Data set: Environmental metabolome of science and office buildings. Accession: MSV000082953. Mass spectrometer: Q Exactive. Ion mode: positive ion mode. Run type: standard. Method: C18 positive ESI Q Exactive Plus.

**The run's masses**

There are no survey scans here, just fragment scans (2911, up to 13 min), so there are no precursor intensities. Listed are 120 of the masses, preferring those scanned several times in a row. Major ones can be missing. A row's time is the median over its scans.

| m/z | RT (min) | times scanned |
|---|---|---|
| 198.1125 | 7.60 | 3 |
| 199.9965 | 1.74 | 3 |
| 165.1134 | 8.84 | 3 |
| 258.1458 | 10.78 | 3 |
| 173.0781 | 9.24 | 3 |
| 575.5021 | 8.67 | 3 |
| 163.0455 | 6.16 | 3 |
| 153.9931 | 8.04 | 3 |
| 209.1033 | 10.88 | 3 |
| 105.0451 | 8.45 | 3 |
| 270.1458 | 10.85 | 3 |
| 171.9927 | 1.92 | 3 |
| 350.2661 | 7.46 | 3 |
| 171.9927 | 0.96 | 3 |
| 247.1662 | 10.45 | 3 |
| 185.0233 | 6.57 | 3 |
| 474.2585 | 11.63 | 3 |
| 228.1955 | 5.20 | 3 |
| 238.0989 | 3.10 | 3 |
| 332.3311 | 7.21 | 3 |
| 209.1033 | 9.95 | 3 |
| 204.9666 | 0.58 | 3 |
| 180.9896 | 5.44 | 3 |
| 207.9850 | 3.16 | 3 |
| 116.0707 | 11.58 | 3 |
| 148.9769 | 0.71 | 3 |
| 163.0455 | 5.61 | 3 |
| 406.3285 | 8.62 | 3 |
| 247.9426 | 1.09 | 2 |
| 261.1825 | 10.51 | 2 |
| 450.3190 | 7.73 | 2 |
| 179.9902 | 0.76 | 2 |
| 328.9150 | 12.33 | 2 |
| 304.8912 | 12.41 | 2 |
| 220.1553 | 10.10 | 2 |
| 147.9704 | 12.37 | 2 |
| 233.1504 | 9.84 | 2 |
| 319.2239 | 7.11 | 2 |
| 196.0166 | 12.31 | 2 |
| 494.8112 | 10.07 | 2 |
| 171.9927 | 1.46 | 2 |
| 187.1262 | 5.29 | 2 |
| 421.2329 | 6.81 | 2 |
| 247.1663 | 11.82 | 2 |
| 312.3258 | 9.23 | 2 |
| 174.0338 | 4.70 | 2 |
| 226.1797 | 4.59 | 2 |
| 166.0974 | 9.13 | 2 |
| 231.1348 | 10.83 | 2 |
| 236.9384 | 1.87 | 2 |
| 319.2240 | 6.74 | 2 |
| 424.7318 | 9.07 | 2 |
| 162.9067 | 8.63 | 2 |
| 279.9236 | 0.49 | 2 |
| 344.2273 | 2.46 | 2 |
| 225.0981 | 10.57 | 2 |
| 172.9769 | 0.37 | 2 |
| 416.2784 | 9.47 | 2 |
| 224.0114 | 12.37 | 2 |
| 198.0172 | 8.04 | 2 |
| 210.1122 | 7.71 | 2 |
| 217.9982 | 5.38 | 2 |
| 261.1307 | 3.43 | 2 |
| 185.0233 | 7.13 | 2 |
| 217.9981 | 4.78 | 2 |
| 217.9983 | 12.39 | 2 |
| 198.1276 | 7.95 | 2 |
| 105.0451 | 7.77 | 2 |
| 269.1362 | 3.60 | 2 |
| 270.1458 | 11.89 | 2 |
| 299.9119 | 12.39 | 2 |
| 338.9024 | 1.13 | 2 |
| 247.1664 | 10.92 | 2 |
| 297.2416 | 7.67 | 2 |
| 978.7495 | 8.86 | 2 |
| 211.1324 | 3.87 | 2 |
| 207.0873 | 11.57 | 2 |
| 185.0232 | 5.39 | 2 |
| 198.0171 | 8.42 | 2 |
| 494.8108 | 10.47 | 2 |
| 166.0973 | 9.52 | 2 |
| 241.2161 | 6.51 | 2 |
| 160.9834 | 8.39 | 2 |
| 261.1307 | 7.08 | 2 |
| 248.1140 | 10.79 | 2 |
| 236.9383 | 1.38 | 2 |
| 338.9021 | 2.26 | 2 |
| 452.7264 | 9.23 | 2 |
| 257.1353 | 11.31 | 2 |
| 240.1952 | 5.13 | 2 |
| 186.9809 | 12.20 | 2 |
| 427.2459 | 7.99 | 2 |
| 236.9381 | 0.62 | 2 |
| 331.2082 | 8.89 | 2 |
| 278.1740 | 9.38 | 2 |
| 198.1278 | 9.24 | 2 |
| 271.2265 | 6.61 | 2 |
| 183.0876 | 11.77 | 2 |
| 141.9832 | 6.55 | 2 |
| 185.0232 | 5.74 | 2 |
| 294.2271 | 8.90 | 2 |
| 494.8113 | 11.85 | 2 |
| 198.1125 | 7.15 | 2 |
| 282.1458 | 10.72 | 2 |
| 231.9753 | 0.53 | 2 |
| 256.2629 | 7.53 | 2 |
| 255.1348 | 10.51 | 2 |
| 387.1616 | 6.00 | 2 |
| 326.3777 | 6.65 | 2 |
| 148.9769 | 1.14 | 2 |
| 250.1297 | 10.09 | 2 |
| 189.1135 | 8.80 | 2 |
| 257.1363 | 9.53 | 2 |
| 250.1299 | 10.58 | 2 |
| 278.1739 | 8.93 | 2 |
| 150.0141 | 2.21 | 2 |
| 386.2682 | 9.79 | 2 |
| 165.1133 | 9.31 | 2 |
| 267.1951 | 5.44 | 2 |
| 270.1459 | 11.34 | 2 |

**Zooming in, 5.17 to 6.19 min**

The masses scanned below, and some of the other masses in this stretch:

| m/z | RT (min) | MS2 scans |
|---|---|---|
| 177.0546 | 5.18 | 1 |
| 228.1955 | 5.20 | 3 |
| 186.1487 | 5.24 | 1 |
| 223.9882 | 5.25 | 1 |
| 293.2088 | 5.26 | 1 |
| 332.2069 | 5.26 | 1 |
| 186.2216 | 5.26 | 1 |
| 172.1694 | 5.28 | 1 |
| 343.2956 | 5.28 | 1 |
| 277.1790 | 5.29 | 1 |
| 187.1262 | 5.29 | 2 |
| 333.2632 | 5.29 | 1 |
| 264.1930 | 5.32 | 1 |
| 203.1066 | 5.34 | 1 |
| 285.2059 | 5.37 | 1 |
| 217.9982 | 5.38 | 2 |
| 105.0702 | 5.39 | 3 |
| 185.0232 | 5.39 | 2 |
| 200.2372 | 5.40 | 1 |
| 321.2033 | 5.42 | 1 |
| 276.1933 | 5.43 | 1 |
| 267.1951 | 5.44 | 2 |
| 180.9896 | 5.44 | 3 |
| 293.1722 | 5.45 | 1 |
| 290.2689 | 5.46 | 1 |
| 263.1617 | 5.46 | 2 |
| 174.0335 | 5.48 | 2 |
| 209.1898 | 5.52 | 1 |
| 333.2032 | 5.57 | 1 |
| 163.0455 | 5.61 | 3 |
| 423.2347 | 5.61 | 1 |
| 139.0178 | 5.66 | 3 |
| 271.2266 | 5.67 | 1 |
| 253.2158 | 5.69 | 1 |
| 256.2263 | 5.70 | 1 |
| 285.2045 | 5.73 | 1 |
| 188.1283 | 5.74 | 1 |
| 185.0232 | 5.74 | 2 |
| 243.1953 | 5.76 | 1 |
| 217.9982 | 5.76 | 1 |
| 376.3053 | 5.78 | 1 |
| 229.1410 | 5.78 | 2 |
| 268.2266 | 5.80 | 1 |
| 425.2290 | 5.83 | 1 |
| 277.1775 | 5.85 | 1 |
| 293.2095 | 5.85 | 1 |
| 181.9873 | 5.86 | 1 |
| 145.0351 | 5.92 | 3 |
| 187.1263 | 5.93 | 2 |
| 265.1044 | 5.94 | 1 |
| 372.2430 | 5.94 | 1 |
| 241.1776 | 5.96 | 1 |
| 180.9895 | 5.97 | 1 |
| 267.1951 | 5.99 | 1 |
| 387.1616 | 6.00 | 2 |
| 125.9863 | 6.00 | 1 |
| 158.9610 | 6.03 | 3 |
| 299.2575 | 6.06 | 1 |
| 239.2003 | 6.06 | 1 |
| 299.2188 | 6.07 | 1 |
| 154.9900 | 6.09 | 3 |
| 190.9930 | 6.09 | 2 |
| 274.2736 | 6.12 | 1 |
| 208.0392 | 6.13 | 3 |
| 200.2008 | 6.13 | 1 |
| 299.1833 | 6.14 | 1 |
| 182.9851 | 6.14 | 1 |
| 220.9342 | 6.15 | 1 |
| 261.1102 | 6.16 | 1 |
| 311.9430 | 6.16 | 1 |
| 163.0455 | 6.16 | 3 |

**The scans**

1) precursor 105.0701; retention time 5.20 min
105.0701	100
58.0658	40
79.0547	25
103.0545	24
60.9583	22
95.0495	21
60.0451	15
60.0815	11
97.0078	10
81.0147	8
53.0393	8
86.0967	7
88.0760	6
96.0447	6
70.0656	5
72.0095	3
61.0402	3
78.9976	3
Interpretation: Low-mass fragments fit 103.0545 C8H7+, 79.0547 C6H7+, 53.0393 C4H5+.

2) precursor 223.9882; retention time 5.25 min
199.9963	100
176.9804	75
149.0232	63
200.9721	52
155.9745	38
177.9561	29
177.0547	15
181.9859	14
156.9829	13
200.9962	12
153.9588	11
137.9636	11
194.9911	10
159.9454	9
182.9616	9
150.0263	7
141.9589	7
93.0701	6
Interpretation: Likely inorganic or metal-containing ion. Confidence 0.80.

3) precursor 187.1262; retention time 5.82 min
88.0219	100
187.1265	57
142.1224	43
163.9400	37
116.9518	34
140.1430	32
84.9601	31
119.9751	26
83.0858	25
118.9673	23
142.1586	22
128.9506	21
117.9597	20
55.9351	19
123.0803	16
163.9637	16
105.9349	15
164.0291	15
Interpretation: Tentative composition C9H19N2S+. This spectrum alone may not be enough to confirm it. Some main peaks are unassigned, so the spectrum may be mixed.

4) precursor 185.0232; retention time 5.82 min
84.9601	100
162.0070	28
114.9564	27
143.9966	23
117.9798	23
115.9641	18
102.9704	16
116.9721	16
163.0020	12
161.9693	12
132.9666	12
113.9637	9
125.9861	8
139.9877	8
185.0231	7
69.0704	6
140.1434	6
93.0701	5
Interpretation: Likely inorganic or metal-containing ion. Confidence 0.80.

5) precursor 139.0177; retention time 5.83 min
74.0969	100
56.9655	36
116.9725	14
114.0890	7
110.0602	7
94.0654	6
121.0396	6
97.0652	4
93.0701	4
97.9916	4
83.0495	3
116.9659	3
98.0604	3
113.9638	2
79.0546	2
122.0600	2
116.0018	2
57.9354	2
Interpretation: No confident match or formula.

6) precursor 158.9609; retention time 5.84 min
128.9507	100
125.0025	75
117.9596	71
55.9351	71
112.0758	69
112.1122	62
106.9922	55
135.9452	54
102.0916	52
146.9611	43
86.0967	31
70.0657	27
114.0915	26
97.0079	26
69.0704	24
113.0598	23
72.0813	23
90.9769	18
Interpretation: Reads as iron adduct ion (FeC3H5NO3+). A better scan would help confirm this. Confidence 0.93.

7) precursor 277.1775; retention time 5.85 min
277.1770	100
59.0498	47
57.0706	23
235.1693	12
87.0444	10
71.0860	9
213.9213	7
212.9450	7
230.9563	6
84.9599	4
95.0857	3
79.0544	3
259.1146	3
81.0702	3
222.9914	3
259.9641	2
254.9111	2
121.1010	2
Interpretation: Low-mass fragments fit 95.0857 C7H11+, 87.0444 C4H7O2+, 81.0702 C6H9+, 79.0544 C6H7+, 71.0860 C5H11+, 59.0498 C3H7O+, 57.0706 C4H9+. Candidate ion formulas, none certain: C15H26NaO3+ 0.11.

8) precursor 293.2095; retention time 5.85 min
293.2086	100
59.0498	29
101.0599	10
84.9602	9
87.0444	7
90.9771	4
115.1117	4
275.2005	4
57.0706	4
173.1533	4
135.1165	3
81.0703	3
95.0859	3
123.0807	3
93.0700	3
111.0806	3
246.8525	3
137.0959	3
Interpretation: Mass differences fit H2O to 275.2005. Candidate ion formulas, none certain: C18H29O3+ 0.75. If C18H29O3+: peaks explained: 275.2005 C18H27O2+, 173.1533 C10H21O2+, 137.0959 C9H13O+, 135.1165 C10H15+, 123.0807 C8H11O+, 115.1117 C7H15O+, 111.0806 C7H11O+, 101.0599 C5H9O2+, 95.0859 C7H11+, 93.0700 C7H9+, 87.0444 C4H7O2+, 81.0703 C6H9+, 59.0498 C3H7O+, 57.0706 C4H9+.

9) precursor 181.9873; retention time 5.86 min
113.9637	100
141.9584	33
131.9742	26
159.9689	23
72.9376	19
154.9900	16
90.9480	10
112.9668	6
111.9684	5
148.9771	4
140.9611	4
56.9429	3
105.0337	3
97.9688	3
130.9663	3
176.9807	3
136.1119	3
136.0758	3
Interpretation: Likely inorganic or metal-containing ion. Confidence 0.80.

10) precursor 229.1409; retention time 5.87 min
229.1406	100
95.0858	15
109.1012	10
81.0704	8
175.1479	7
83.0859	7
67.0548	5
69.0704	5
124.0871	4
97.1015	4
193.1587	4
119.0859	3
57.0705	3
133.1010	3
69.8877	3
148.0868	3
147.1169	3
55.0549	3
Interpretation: Low-mass fragments fit 148.0868 C8H10N3+, 124.0871 C6H10N3+, 57.0705 C4H9+.

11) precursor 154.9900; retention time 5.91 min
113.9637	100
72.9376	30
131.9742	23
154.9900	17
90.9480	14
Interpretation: Likely inorganic or metal-containing ion. Confidence 0.80.

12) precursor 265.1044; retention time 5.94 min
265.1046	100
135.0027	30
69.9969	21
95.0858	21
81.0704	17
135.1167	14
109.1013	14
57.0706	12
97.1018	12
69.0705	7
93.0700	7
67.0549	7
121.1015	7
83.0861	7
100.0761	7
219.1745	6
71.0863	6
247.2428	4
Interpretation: Low-mass fragments fit 135.1167 C10H15+, 121.1015 C9H13+, 109.1013 C8H13+, 100.0761 C5H10NO+, 97.1018 C7H13+, 95.0858 C7H11+, 93.0700 C7H9+, 83.0861 C6H11+, 81.0704 C6H9+, 71.0863 C5H11+, 69.0705 C5H9+, 67.0549 C5H7+, 57.0706 C4H9+.

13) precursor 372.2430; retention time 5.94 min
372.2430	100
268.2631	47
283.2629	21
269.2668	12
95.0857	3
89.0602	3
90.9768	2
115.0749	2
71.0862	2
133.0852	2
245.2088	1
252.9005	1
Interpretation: Low-mass fragments fit 95.0857 C7H11+, 89.0602 C4H9O2+.

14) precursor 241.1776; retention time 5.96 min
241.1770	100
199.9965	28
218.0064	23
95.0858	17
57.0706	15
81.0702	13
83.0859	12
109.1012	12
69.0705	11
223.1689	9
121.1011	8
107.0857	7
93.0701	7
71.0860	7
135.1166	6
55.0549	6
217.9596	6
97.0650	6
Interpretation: Likely formula C12H26O3 ([M+Na]+, ion C12H26NaO3+). This ion alone may not settle the call. Confidence 0.90.
Fragment ions:
  55.0549 C4H7+
  57.0706 C4H9+
  69.0705 C5H9+
  71.0860 C5H11+
  81.0702 C6H9+
  83.0859 C6H11+
  93.0701 C7H9+
  95.0858 C7H11+
  97.0650 C6H9O+
  107.0857 C8H11+
  109.1012 C8H13+
  121.1011 C9H13+
  135.1166 C10H15+
  241.1770 precursor

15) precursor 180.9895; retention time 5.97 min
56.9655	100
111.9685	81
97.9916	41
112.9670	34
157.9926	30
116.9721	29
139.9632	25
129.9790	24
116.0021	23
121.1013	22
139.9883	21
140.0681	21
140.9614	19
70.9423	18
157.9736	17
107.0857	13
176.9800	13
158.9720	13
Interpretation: Reads as calcium adduct ion (CaC3H6N2O3Na+). Confidence 0.51.

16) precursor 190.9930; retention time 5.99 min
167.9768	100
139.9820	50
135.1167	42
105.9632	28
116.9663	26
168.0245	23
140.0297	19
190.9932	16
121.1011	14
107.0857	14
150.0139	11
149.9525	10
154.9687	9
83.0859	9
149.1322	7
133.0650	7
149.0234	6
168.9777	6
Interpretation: Likely inorganic or metal-containing ion. A better scan would help confirm this. Confidence 0.78.

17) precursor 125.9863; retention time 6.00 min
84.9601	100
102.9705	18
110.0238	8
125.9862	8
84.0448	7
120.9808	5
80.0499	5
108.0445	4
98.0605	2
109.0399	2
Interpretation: Reads as calcium adduct ion (CaC3H4NO2+). Confidence 0.65.

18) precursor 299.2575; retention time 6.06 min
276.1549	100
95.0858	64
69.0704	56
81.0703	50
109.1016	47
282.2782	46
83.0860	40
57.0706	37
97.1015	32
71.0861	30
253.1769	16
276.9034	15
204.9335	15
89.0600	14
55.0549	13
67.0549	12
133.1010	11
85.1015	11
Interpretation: Composition C18H35O3+; not identified further. Confidence 1.00.
Possible structures (probability):
  FA 18:1+1O, CCCCCCCCC1OC1CCCCCCCC(=O)O as [M+H]+ 22%
  9,10-Dihydroxystearic acid, CCCCCCCCC(O)C(O)CCCCCCCC(=O)O as [M+H-H2O]+ 12%
  6,7-dihydroxyoctadecanoic acid, CCCCCCCCCCCC(O)C(O)CCCCC(=O)O as [M+H-H2O]+ 6%
  10-Oxooctadecanoic acid, CCCCCCCCC(=O)CCCCCCCCC(=O)O as [M+H]+ 4%
  other 56%
Fragment ions:
  55.0549 C4H7+
  57.0706 C4H9+
  67.0549 C5H7+
  69.0704 C5H9+
  71.0861 C5H11+
  81.0703 C6H9+
  83.0860 C6H11+
  85.1015 C6H13+
  95.0858 C7H11+
  97.1015 C7H13+
  109.1016 C8H13+
  133.1010 C10H13+

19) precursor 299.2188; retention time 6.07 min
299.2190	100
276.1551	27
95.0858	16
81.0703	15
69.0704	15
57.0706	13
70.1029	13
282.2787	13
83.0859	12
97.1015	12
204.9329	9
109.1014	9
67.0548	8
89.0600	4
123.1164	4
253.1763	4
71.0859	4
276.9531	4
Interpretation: Tentative composition C15H32NaO4+. Confidence 0.54.
Fragment ions:
  57.0706 C4H9+
  67.0548 C5H7+
  69.0704 C5H9+
  71.0859 C5H11+
  81.0703 C6H9+
  83.0859 C6H11+
  95.0858 C7H11+
  97.1015 C7H13+
  109.1014 C8H13+
  123.1164 C9H15+
  299.2190 precursor

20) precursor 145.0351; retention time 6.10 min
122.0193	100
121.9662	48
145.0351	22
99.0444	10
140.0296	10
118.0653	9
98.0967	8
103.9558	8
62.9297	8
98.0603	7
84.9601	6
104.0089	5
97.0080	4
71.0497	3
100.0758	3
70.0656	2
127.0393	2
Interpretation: No annotation.

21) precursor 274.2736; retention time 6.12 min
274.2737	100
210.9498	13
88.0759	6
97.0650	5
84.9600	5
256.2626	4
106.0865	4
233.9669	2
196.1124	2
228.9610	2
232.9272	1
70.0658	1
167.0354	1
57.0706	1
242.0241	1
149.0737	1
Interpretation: Composition C16H36NO2+; not identified further.

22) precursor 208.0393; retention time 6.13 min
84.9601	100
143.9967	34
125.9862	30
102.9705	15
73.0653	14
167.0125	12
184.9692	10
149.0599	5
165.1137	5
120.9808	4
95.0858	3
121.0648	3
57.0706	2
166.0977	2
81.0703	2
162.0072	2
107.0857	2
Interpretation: Likely inorganic or metal-containing ion. Confidence 0.80.

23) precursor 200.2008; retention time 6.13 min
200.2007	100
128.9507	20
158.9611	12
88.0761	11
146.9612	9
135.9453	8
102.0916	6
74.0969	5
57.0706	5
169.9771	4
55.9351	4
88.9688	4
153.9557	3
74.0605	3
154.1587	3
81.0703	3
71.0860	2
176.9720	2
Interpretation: Composition C12H26NO+; not identified further.

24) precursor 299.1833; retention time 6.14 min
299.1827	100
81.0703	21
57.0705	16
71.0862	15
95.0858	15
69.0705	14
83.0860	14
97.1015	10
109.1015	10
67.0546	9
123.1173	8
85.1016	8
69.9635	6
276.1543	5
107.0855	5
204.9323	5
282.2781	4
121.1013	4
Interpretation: Low-mass fragments fit 123.1173 C9H15+, 121.1013 C9H13+, 109.1015 C8H13+, 107.0855 C8H11+, 97.1015 C7H13+, 95.0858 C7H11+, 85.1016 C6H13+, 83.0860 C6H11+, 81.0703 C6H9+, 71.0862 C5H11+, 69.0705 C5H9+, 67.0546 C5H7+, 57.0705 C4H9+.

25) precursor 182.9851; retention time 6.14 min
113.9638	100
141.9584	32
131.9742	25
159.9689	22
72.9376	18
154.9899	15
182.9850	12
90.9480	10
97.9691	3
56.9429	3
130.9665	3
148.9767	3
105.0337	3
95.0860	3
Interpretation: Likely inorganic or metal-containing ion. Confidence 0.80.

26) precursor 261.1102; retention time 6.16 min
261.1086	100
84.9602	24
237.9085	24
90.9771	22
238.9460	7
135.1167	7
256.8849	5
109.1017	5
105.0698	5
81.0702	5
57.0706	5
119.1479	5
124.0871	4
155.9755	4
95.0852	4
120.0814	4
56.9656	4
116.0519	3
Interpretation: Low-mass fragments fit 135.1167 C10H15+, 124.0871 C6H10N3+, 120.0814 C8H10N+, 109.1017 C8H13+, 105.0698 C8H9+, 95.0852 C7H11+, 81.0702 C6H9+, 57.0706 C4H9+. Commonly read as 120.0814 (phenylalanine immonium), though other structures fit.

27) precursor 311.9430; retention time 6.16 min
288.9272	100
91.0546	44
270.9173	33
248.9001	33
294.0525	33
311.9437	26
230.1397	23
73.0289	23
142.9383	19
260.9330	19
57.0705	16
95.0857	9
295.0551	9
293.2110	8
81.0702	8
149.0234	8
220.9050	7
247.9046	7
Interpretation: Likely inorganic or metal-containing ion. Confidence 0.80.

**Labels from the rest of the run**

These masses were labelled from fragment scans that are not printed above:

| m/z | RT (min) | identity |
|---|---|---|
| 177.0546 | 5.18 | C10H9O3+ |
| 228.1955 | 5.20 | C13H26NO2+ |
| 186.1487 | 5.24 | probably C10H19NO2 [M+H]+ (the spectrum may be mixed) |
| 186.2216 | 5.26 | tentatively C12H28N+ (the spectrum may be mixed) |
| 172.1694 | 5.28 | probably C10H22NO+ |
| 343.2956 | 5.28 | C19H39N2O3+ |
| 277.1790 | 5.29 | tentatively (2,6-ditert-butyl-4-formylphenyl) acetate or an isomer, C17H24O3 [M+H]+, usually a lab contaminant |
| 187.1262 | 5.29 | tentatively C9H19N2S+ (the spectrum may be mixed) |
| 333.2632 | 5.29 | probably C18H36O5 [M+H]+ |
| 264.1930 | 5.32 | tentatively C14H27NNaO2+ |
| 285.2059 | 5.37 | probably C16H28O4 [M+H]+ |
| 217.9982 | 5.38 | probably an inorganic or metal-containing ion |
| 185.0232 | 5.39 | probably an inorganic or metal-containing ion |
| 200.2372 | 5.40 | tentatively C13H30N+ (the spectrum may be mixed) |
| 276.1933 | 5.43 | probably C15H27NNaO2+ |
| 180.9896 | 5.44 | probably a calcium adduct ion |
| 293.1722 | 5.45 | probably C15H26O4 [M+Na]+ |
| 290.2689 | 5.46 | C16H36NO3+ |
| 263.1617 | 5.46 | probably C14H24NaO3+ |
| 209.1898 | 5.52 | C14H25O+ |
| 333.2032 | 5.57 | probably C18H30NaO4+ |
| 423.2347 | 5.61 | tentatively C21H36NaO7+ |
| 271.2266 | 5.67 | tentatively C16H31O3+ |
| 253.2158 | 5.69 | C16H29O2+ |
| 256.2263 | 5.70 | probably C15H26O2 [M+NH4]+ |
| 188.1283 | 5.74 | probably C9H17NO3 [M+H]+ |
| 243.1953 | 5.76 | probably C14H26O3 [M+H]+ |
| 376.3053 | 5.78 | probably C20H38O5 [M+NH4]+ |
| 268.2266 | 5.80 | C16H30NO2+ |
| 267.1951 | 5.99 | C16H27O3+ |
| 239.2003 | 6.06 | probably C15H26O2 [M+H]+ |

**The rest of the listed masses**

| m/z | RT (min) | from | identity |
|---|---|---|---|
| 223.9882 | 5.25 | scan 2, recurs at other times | probably an inorganic or metal-containing ion (perhaps background, or a peak's tail) |
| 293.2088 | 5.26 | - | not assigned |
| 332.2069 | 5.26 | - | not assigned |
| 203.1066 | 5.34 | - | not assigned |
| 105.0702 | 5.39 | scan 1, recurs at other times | not assigned (perhaps background, or a peak's tail) |
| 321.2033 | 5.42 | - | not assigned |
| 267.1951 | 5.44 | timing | probably [M+H-H2O]+ of the molecule that gives 285.2059 (C16H28O4) |
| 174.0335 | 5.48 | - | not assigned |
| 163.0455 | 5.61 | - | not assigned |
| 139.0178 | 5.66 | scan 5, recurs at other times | not assigned (perhaps background, or a peak's tail) |
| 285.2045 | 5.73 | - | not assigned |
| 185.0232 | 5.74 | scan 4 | probably an inorganic or metal-containing ion |
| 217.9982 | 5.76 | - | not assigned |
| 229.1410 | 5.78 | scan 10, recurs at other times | not assigned (perhaps background, or a peak's tail) |
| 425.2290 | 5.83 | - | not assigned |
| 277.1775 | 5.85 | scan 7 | not assigned |
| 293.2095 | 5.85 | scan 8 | not assigned |
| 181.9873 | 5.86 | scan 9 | probably an inorganic or metal-containing ion |
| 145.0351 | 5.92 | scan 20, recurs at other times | not assigned (perhaps background, or a peak's tail) |
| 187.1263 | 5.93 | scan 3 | tentatively C9H19N2S+ (the spectrum may be mixed) |
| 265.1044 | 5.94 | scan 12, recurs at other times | not assigned (perhaps background, or a peak's tail) |
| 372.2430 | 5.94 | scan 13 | not assigned |
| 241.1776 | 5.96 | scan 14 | probably C12H26O3 [M+Na]+ |
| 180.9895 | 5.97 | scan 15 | probably a calcium adduct ion |
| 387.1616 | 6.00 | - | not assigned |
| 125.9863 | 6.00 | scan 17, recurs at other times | probably a calcium adduct ion (perhaps background, or a peak's tail) |
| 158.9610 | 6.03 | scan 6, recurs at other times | probably an iron adduct ion (perhaps background, or a peak's tail) |
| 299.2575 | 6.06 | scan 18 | C18H35O3+ |
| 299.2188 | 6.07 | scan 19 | tentatively C15H32NaO4+ |
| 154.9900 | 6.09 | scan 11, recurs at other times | probably an inorganic or metal-containing ion (perhaps background, or a peak's tail) |
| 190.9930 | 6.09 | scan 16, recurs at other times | probably an inorganic or metal-containing ion (perhaps background, or a peak's tail) |
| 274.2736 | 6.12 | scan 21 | probably C16H36NO2+ |
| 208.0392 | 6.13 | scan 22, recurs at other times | probably an inorganic or metal-containing ion (perhaps background, or a peak's tail) |
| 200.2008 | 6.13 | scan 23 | probably C12H26NO+ |
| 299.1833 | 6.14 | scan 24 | not assigned |
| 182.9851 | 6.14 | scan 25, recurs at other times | probably an inorganic or metal-containing ion (perhaps background, or a peak's tail) |
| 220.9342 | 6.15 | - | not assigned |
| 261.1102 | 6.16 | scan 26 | not assigned |
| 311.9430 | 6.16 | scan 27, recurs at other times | probably an inorganic or metal-containing ion (perhaps background, or a peak's tail) |
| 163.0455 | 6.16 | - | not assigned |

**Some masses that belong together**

- At 5.37 min, 2 masses probably come from one molecule, C16H28O4: 285.2059 [M+H]+ and 267.1951 [M+H-H2O]+.